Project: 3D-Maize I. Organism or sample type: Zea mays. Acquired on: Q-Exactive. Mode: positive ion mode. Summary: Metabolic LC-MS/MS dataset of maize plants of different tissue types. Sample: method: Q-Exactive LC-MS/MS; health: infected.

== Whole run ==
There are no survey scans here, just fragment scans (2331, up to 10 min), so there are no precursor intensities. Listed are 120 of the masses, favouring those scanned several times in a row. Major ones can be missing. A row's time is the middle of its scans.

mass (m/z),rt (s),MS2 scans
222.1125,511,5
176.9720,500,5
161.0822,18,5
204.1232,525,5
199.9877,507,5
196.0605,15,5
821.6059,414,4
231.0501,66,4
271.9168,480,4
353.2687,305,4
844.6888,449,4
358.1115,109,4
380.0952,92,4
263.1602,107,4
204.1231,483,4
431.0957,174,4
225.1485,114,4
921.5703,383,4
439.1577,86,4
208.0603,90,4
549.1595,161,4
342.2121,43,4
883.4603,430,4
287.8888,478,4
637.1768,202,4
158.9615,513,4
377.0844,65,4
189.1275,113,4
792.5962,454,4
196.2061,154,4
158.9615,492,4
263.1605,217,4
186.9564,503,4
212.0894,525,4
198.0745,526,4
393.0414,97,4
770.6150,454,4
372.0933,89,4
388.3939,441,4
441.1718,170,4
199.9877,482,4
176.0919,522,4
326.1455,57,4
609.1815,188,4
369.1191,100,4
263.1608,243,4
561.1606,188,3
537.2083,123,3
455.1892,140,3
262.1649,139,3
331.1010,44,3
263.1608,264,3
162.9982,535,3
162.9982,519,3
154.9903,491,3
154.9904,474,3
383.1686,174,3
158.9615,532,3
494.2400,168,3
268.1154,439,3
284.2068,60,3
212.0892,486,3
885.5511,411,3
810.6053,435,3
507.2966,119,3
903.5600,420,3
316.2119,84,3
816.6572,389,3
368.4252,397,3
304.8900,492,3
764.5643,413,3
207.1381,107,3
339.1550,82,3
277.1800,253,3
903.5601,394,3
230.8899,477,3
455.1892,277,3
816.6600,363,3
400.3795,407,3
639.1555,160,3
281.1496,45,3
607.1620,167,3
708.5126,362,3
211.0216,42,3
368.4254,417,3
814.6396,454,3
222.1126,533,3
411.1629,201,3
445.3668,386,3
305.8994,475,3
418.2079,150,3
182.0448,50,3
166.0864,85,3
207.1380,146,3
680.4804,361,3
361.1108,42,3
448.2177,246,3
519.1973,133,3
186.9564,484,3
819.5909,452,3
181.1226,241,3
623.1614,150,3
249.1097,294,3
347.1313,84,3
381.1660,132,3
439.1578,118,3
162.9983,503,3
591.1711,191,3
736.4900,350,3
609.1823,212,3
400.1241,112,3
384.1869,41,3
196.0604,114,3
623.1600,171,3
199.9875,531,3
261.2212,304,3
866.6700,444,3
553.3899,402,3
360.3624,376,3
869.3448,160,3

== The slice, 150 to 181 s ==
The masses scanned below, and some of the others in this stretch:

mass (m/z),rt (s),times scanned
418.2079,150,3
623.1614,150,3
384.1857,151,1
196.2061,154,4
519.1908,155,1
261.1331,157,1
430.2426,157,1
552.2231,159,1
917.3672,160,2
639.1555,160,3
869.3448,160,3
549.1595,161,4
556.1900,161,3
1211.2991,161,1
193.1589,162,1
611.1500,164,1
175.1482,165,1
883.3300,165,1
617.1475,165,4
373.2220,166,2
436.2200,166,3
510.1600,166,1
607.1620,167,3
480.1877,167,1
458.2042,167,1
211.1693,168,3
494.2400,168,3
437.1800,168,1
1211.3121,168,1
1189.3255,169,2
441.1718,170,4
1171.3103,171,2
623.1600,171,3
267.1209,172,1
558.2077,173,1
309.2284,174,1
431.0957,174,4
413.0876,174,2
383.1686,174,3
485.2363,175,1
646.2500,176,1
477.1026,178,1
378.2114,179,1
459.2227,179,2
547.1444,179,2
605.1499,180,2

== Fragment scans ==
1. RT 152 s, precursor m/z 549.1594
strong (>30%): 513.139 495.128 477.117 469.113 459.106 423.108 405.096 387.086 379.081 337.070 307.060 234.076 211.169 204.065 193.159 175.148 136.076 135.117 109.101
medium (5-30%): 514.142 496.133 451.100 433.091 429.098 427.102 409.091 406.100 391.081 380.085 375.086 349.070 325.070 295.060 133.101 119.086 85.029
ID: Likely formula C26H28O13 ([M+H]+, ion C26H29O13+). Likely class: Flavonoids.
Peaks: 513.139: C26H25O11+ loss of 2 H2O; 495.128: C26H23O10+ loss of 3 H2O; 477.117: C26H21O9+; 469.113: C24H21O10+; 433.091: C24H17O8+; 429.098: C25H17O7+; 427.102: C22H19O9+; 423.108: C23H19O8+; 405.096: C23H17O7+; 387.086: C23H15O6+; 337.070: C19H13O6+; 325.070: C18H13O6+; 307.060: C18H11O5+; 295.060: C17H11O5+; 193.159: C13H21O+; 175.148: C13H19+; 135.117: C10H15+; 133.101: C10H13+; 119.086: C9H11+; 109.101: C8H13+; 85.029: C4H5O2+

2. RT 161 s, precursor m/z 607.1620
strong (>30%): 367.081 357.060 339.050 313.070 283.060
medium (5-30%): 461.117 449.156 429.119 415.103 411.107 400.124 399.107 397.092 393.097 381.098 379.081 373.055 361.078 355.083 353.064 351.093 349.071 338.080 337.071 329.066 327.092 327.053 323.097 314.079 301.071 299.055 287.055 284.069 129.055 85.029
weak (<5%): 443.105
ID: Formula candidates: C35H27O10+ 0.17. Small ions: 129.055 C6H9O3+, 85.029 C4H5O2+.

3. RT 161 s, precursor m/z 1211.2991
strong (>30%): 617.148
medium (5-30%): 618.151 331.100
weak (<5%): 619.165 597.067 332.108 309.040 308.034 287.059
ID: Composition C54H60NaO30+; not identified further. Some main peaks are unassigned, so the spectrum may be mixed.

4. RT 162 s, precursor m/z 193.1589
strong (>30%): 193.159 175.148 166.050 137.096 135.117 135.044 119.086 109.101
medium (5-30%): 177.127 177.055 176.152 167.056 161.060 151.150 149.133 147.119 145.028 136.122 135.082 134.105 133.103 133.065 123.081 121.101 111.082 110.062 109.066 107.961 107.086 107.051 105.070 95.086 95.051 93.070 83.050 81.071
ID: Composition C13H21O+; not identified further.
Peaks: 193.159: C13H21O+ precursor; 177.127: C12H17O+ loss of CH4; 175.148: C13H19+ loss of H2O; 149.133: C11H17+ loss of C2H4O; 137.096: C9H13O+ loss of C4H8; 135.117: C10H15+ loss of C3H6O; 123.081: C8H11O+ loss of C5H10; 121.101: C9H13+ loss of C4H8O; 119.086: C9H11+ loss of C4H10O; 109.101: C8H13+ loss of C5H8O; 107.086: C8H11+ loss of C5H10O; 105.070: C8H9+ loss of C5H12O; 95.086: C7H11+ loss of C6H10O; 93.070: C7H9+; 83.050: C5H7O+; 81.071: C6H9+
Ranked candidates for C13H20O [M+H]+: 0.21 Ionone, CC(=O)C=CC1C(C)=CCCC1(C)C; 0.06 pseudoionone, CC(=O)C=CC=C(C)CCC=C(C)C; 0.73 none of these

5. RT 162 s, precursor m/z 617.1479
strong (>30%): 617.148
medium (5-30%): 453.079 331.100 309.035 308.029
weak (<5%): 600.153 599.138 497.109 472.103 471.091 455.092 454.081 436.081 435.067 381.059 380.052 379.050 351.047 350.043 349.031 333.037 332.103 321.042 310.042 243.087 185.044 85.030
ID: Likely 2''-O-rhamnosylisoorietin, CC1OC(OC2C(c3c(O)cc4oc(-c5ccc(O)c(O)c5)cc(=O)c4c3O)OC(CO)C(O)C2O)C(O)C(O)C1O or a close isomer (C27H30O15, [M+Na]+).
Peaks: 617.148: C27H30NaO15+ precursor; 599.138: C27H28NaO14+ loss of H2O; 471.091: C21H20NaO11+; 453.079: C21H18NaO10+; 381.059: C18H14NaO8+; 351.047: C17H12NaO7+; 349.031: C17H10NaO7+; 333.037: C17H10NaO6+; 331.100: C12H20NaO9+; 321.042: C9H14NaO11+; 308.029: C15H9NaO6+•

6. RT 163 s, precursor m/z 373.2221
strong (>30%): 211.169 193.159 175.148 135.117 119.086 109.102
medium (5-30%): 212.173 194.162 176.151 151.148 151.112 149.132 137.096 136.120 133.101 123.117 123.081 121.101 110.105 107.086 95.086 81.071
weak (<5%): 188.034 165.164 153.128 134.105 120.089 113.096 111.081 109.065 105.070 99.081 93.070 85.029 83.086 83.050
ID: Likely formula C19H32O7 ([M+H]+, ion C19H33O7+). Likely class: Fatty Acyls.
Peaks: 211.169: C13H23O2+; 193.159: C13H21O+; 175.148: C13H19+; 151.148: C11H19+; 151.112: C10H15O+; 149.132: C11H17+; 137.096: C9H13O+; 135.117: C10H15+; 133.101: C10H13+; 123.117: C9H15+; 123.081: C8H11O+; 121.101: C9H13+; 119.086: C9H11+; 109.102: C8H13+; 109.065: C7H9O+; 107.086: C8H11+; 95.086: C7H11+; 85.029: C4H5O2+; 83.050: C5H7O+; 81.071: C6H9+
Ranked candidates for C19H32O7 [M+H]+: 0.12 CC1=CC(=O)CC(C)(C)C1CCC(C)OC1OC(CO)C(O)C(O)C1O; 0.88 none of these

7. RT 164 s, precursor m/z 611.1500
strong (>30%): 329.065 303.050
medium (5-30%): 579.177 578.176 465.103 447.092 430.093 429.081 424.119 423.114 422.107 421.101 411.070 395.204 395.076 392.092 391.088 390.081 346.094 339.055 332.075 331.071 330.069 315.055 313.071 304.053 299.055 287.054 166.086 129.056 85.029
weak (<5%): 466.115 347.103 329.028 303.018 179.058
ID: Formula candidates: C29H27N2O13+ 0.12. Small ions: 85.029 C4H5O2+.

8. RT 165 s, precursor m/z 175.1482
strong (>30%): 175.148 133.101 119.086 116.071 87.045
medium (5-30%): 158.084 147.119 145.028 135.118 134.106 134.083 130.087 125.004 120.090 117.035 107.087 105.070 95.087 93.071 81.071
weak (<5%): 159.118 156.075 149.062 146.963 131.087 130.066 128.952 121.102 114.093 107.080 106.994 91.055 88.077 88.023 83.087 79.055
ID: Composition C13H19+; not identified further. Another ion of the same compound would help confirm this.

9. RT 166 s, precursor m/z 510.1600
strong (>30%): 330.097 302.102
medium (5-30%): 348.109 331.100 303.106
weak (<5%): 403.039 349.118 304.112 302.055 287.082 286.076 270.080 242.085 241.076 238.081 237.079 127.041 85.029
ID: Likely formula C23H27NO12 ([M+H]+, ion C23H28NO12+).
Peaks: 348.109: C17H18NO7+; 330.097: C17H16NO6+; 302.102: C16H16NO5+

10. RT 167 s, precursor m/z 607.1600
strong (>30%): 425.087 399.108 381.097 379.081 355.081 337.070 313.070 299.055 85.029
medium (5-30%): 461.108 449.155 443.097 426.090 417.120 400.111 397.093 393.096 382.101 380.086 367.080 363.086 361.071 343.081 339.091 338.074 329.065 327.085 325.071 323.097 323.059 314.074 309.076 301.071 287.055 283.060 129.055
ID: Formula candidates: C35H27O10+ 0.54; C27H31N2O12S+ 0.20. The first would be C35H26O10 as [M+H]+. Assuming C35H27O10+: assigned ions: 449.155 C33H21O2+, 443.097 C22H19O10+, 425.087 C22H17O9+, 399.108 C21H19O8+, 397.093 C21H17O8+, 393.096 C22H17O7+, 381.097 C21H17O7+, 379.081 C21H15O7+, 367.080 C20H15O7+, 363.086 C21H15O6+, 361.071 C21H13O6+, 355.081 C19H15O7+, 343.081 C18H15O7+, 337.070 C19H13O6+, 329.065 C17H13O7+, 327.085 C18H15O6+, 325.071 C18H13O6+, 313.070 C17H13O6+, 309.076 C18H13O5+, 301.071 C16H13O6+, 299.055 C16H11O6+, 287.055 C15H11O6+, 283.060 C16H11O5+, 129.055 C6H9O3+, 85.029 C4H5O2+.

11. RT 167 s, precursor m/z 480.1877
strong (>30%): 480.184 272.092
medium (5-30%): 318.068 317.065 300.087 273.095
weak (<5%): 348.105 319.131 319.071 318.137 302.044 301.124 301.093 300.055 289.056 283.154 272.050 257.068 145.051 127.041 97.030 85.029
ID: Neutral losses: C6H10O5 to 318.137. Small ions: 85.029 C4H5O2+.

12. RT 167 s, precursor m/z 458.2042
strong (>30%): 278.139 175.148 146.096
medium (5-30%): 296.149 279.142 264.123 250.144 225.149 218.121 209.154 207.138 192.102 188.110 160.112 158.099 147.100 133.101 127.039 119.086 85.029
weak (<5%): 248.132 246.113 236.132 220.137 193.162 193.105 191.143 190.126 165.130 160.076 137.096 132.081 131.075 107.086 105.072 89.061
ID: Likely formula C21H31NO10 ([M+H]+, ion C21H32NO10+).
Peaks: 296.149: C15H22NO5+; 278.139: C15H20NO4+; 264.123: C14H18NO4+; 250.144: C14H20NO3+; 246.113: C14H16NO3+; 225.149: C13H21O3+; 209.154: C13H21O2+; 207.138: C13H19O2+; 192.102: C11H14NO2+; 191.143: C13H19O+; 175.148: C13H19+; 160.112: C11H14N+; 146.096: C10H12N+; 133.101: C10H13+; 132.081: C9H10N+; 127.039: C6H7O3+; 119.086: C9H11+; 85.029: C4H5O2+

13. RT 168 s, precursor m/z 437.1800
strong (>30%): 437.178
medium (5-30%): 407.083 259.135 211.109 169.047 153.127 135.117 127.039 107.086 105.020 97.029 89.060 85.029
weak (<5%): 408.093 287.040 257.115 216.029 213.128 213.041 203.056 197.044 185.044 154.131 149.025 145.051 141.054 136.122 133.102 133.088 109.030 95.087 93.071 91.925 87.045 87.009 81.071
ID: Small ions: 135.117 C10H15+, 133.102 C10H13+, 127.039 C6H7O3+, 109.030 C6H5O2+, 107.086 C8H11+, 97.029 C5H5O2+, 95.087 C7H11+, 93.071 C7H9+, 89.060 C4H9O2+, 87.045 C4H7O2+, 85.029 C4H5O2+, 81.071 C6H9+. Often a marker: 89.060 (polyethylene glycol unit); isomers are possible.

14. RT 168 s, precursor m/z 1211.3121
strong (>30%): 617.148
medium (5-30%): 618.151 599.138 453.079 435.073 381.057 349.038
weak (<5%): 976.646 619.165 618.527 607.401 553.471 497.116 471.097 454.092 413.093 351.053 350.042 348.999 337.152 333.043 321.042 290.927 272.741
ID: Composition C54H60NaO30+; not identified further. Some main peaks are unassigned, so the spectrum may be mixed.

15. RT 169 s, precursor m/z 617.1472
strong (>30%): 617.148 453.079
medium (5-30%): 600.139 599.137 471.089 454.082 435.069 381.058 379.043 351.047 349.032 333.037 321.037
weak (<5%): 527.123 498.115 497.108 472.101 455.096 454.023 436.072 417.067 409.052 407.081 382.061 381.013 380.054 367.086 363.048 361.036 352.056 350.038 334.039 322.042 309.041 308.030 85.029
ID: Likely 2''-O-rhamnosylisoorietin, CC1OC(OC2C(c3c(O)cc4oc(-c5ccc(O)c(O)c5)cc(=O)c4c3O)OC(CO)C(O)C2O)C(O)C(O)C1O or a close isomer (C27H30O15, [M+Na]+).
Peaks: 617.148: C27H30NaO15+ precursor; 599.137: C27H28NaO14+ loss of H2O; 471.089: C21H20NaO11+; 453.079: C21H18NaO10+; 435.069: C21H16NaO9+; 409.052: C19H14NaO9+; 381.058: C18H14NaO8+; 379.043: C18H12NaO8+; 363.048: C18H12NaO7+; 351.047: C17H12NaO7+; 349.032: C17H10NaO7+; 333.037: C17H10NaO6+; 321.037: C16H10NaO6+; 85.029: C4H5O2+
Ranked candidates for C27H30O15 [M+Na]+: 0.33 2''-O-rhamnosylisoorietin, CC1OC(OC2C(c3c(O)cc4oc(-c5ccc(O)c(O)c5)cc(=O)c4c3O)OC(CO)C(O)C2O)C(O)C(O)C1O; 0.04 Orientin 2''-O-rhamnoside, CC1OC(OC2C(c3c(O)cc(O)c4c(=O)cc(-c5ccc(O)c(O)c5)oc34)OC(CO)C(O)C2O)C(O)C(O)C1O; 0.63 none of these

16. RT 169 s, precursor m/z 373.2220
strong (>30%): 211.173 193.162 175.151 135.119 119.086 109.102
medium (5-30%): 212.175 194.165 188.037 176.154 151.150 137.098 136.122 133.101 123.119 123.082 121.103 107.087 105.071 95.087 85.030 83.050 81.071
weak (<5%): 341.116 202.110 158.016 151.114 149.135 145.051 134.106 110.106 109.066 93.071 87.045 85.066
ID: Ion formula probably C19H33O7+. The call may need more than this one scan. Some main peaks are unassigned, so the spectrum may be mixed.

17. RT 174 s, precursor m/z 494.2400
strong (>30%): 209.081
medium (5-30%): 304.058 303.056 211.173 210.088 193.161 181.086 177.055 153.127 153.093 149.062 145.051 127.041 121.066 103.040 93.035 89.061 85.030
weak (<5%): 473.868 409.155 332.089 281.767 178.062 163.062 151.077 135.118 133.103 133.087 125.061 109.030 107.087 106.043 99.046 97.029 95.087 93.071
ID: Ion formula probably C25H36NO9+. This scan alone may not settle the call.
Peaks: 209.081: C11H13O4+; 181.086: C10H13O3+; 177.055: C10H9O3+; 153.127: C10H17O+; 103.040: C4H7O3+

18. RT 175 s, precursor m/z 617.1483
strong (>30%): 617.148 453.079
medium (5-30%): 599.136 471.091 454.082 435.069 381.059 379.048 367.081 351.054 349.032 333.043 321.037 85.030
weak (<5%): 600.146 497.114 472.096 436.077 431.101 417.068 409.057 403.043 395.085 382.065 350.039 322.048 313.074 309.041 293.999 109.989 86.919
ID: Likely 2''-O-rhamnosylisoorietin, CC1OC(OC2C(c3c(O)cc4oc(-c5ccc(O)c(O)c5)cc(=O)c4c3O)OC(CO)C(O)C2O)C(O)C(O)C1O or a close isomer (C27H30O15, [M+Na]+).
Peaks: 617.148: C27H30NaO15+ precursor; 599.136: C27H28NaO14+ loss of H2O; 471.091: C21H20NaO11+; 453.079: C21H18NaO10+; 435.069: C21H16NaO9+; 417.068: C16H17O13+; 381.059: C18H14NaO8+; 379.048: C11H16NaO13+; 351.054: C10H16NaO12+; 349.032: C17H10NaO7+; 333.043: C10H14NaO11+; 321.037: C16H10NaO6+
Ranked candidates for C27H30O15 [M+Na]+: 0.32 2''-O-rhamnosylisoorietin, CC1OC(OC2C(c3c(O)cc4oc(-c5ccc(O)c(O)c5)cc(=O)c4c3O)OC(CO)C(O)C2O)C(O)C(O)C1O; 0.04 Orientin 2''-O-rhamnoside, CC1OC(OC2C(c3c(O)cc(O)c4c(=O)cc(-c5ccc(O)c(O)c5)oc34)OC(CO)C(O)C2O)C(O)C(O)C1O; 0.64 none of these

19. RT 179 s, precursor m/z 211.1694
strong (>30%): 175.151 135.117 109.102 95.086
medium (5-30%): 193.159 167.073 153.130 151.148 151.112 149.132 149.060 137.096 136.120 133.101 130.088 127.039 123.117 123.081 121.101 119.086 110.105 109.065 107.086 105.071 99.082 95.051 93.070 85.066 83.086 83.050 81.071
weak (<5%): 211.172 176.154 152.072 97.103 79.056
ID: Likely formula C13H22O2 ([M+H]+, ion C13H23O2+).
Peaks: 211.172: C13H23O2+ precursor; 193.159: C13H21O+ loss of H2O; 151.148: C11H19+ loss of C2H4O2; 151.112: C10H15O+ loss of C3H8O; 149.132: C11H17+ loss of C2H6O2; 137.096: C9H13O+ loss of C4H10O; 135.117: C10H15+ loss of C3H8O2; 133.101: C10H13+; 123.117: C9H15+ loss of C4H8O2; 123.081: C8H11O+ loss of C5H12O; 121.101: C9H13+ loss of C4H10O2; 109.102: C8H13+; 109.065: C7H9O+; 107.086: C8H11+; 95.086: C7H11+; 93.070: C7H9+; 83.086: C6H11+; 83.050: C5H7O+; 81.071: C6H9+

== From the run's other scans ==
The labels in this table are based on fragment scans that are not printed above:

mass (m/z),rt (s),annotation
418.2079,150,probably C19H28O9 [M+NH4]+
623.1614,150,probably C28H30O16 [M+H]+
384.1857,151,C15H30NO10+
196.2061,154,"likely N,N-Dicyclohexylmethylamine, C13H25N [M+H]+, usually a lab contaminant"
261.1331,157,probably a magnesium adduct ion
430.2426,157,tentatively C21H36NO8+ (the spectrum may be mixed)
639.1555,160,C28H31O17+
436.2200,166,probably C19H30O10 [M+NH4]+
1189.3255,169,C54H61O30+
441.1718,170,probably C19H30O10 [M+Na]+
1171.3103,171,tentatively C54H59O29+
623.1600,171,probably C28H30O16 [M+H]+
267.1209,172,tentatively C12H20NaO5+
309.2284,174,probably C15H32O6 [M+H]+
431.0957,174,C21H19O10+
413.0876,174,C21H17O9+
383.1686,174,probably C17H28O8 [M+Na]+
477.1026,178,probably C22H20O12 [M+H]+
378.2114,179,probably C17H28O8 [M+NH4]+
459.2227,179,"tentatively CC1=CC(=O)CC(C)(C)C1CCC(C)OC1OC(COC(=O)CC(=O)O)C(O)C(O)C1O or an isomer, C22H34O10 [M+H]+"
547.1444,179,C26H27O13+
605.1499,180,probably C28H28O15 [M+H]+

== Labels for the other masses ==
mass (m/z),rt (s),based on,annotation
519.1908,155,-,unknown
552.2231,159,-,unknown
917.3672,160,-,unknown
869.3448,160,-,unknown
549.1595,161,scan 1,probably C26H28O13 [M+H]+
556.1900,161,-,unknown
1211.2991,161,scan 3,probably C54H60NaO30+ (the spectrum may be mixed)
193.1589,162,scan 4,C13H21O+
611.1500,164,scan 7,unknown
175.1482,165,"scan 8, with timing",probably [M+H-2H2O]+ of the molecule that gives 211.1693 (C13H22O2)
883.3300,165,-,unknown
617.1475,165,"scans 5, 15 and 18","likely 2''-O-rhamnosylisoorietin or an isomer, C27H30O15 [M+Na]+"
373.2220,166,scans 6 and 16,probably C19H32O7 [M+H]+
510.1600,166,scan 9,probably C23H27NO12 [M+H]+
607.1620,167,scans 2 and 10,unknown
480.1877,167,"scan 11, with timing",probably [M+Na]+ of the molecule that gives 458.2042 (C21H31NO10)
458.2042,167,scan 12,probably C21H31NO10 [M+H]+
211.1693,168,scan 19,probably C13H22O2 [M+H]+
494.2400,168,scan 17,tentatively C25H36NO9+
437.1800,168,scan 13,unknown
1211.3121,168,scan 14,probably C54H60NaO30+ (the spectrum may be mixed)
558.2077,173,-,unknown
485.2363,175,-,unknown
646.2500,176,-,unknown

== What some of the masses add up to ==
- At 167 s, 2 masses probably come from one molecule, C21H31NO10: 458.2042 [M+H]+ and 480.1877 [M+Na]+.
- At 168 s, 2 masses probably come from one molecule, C13H22O2: 211.1693 [M+H]+ and 175.1482 [M+H-2H2O]+.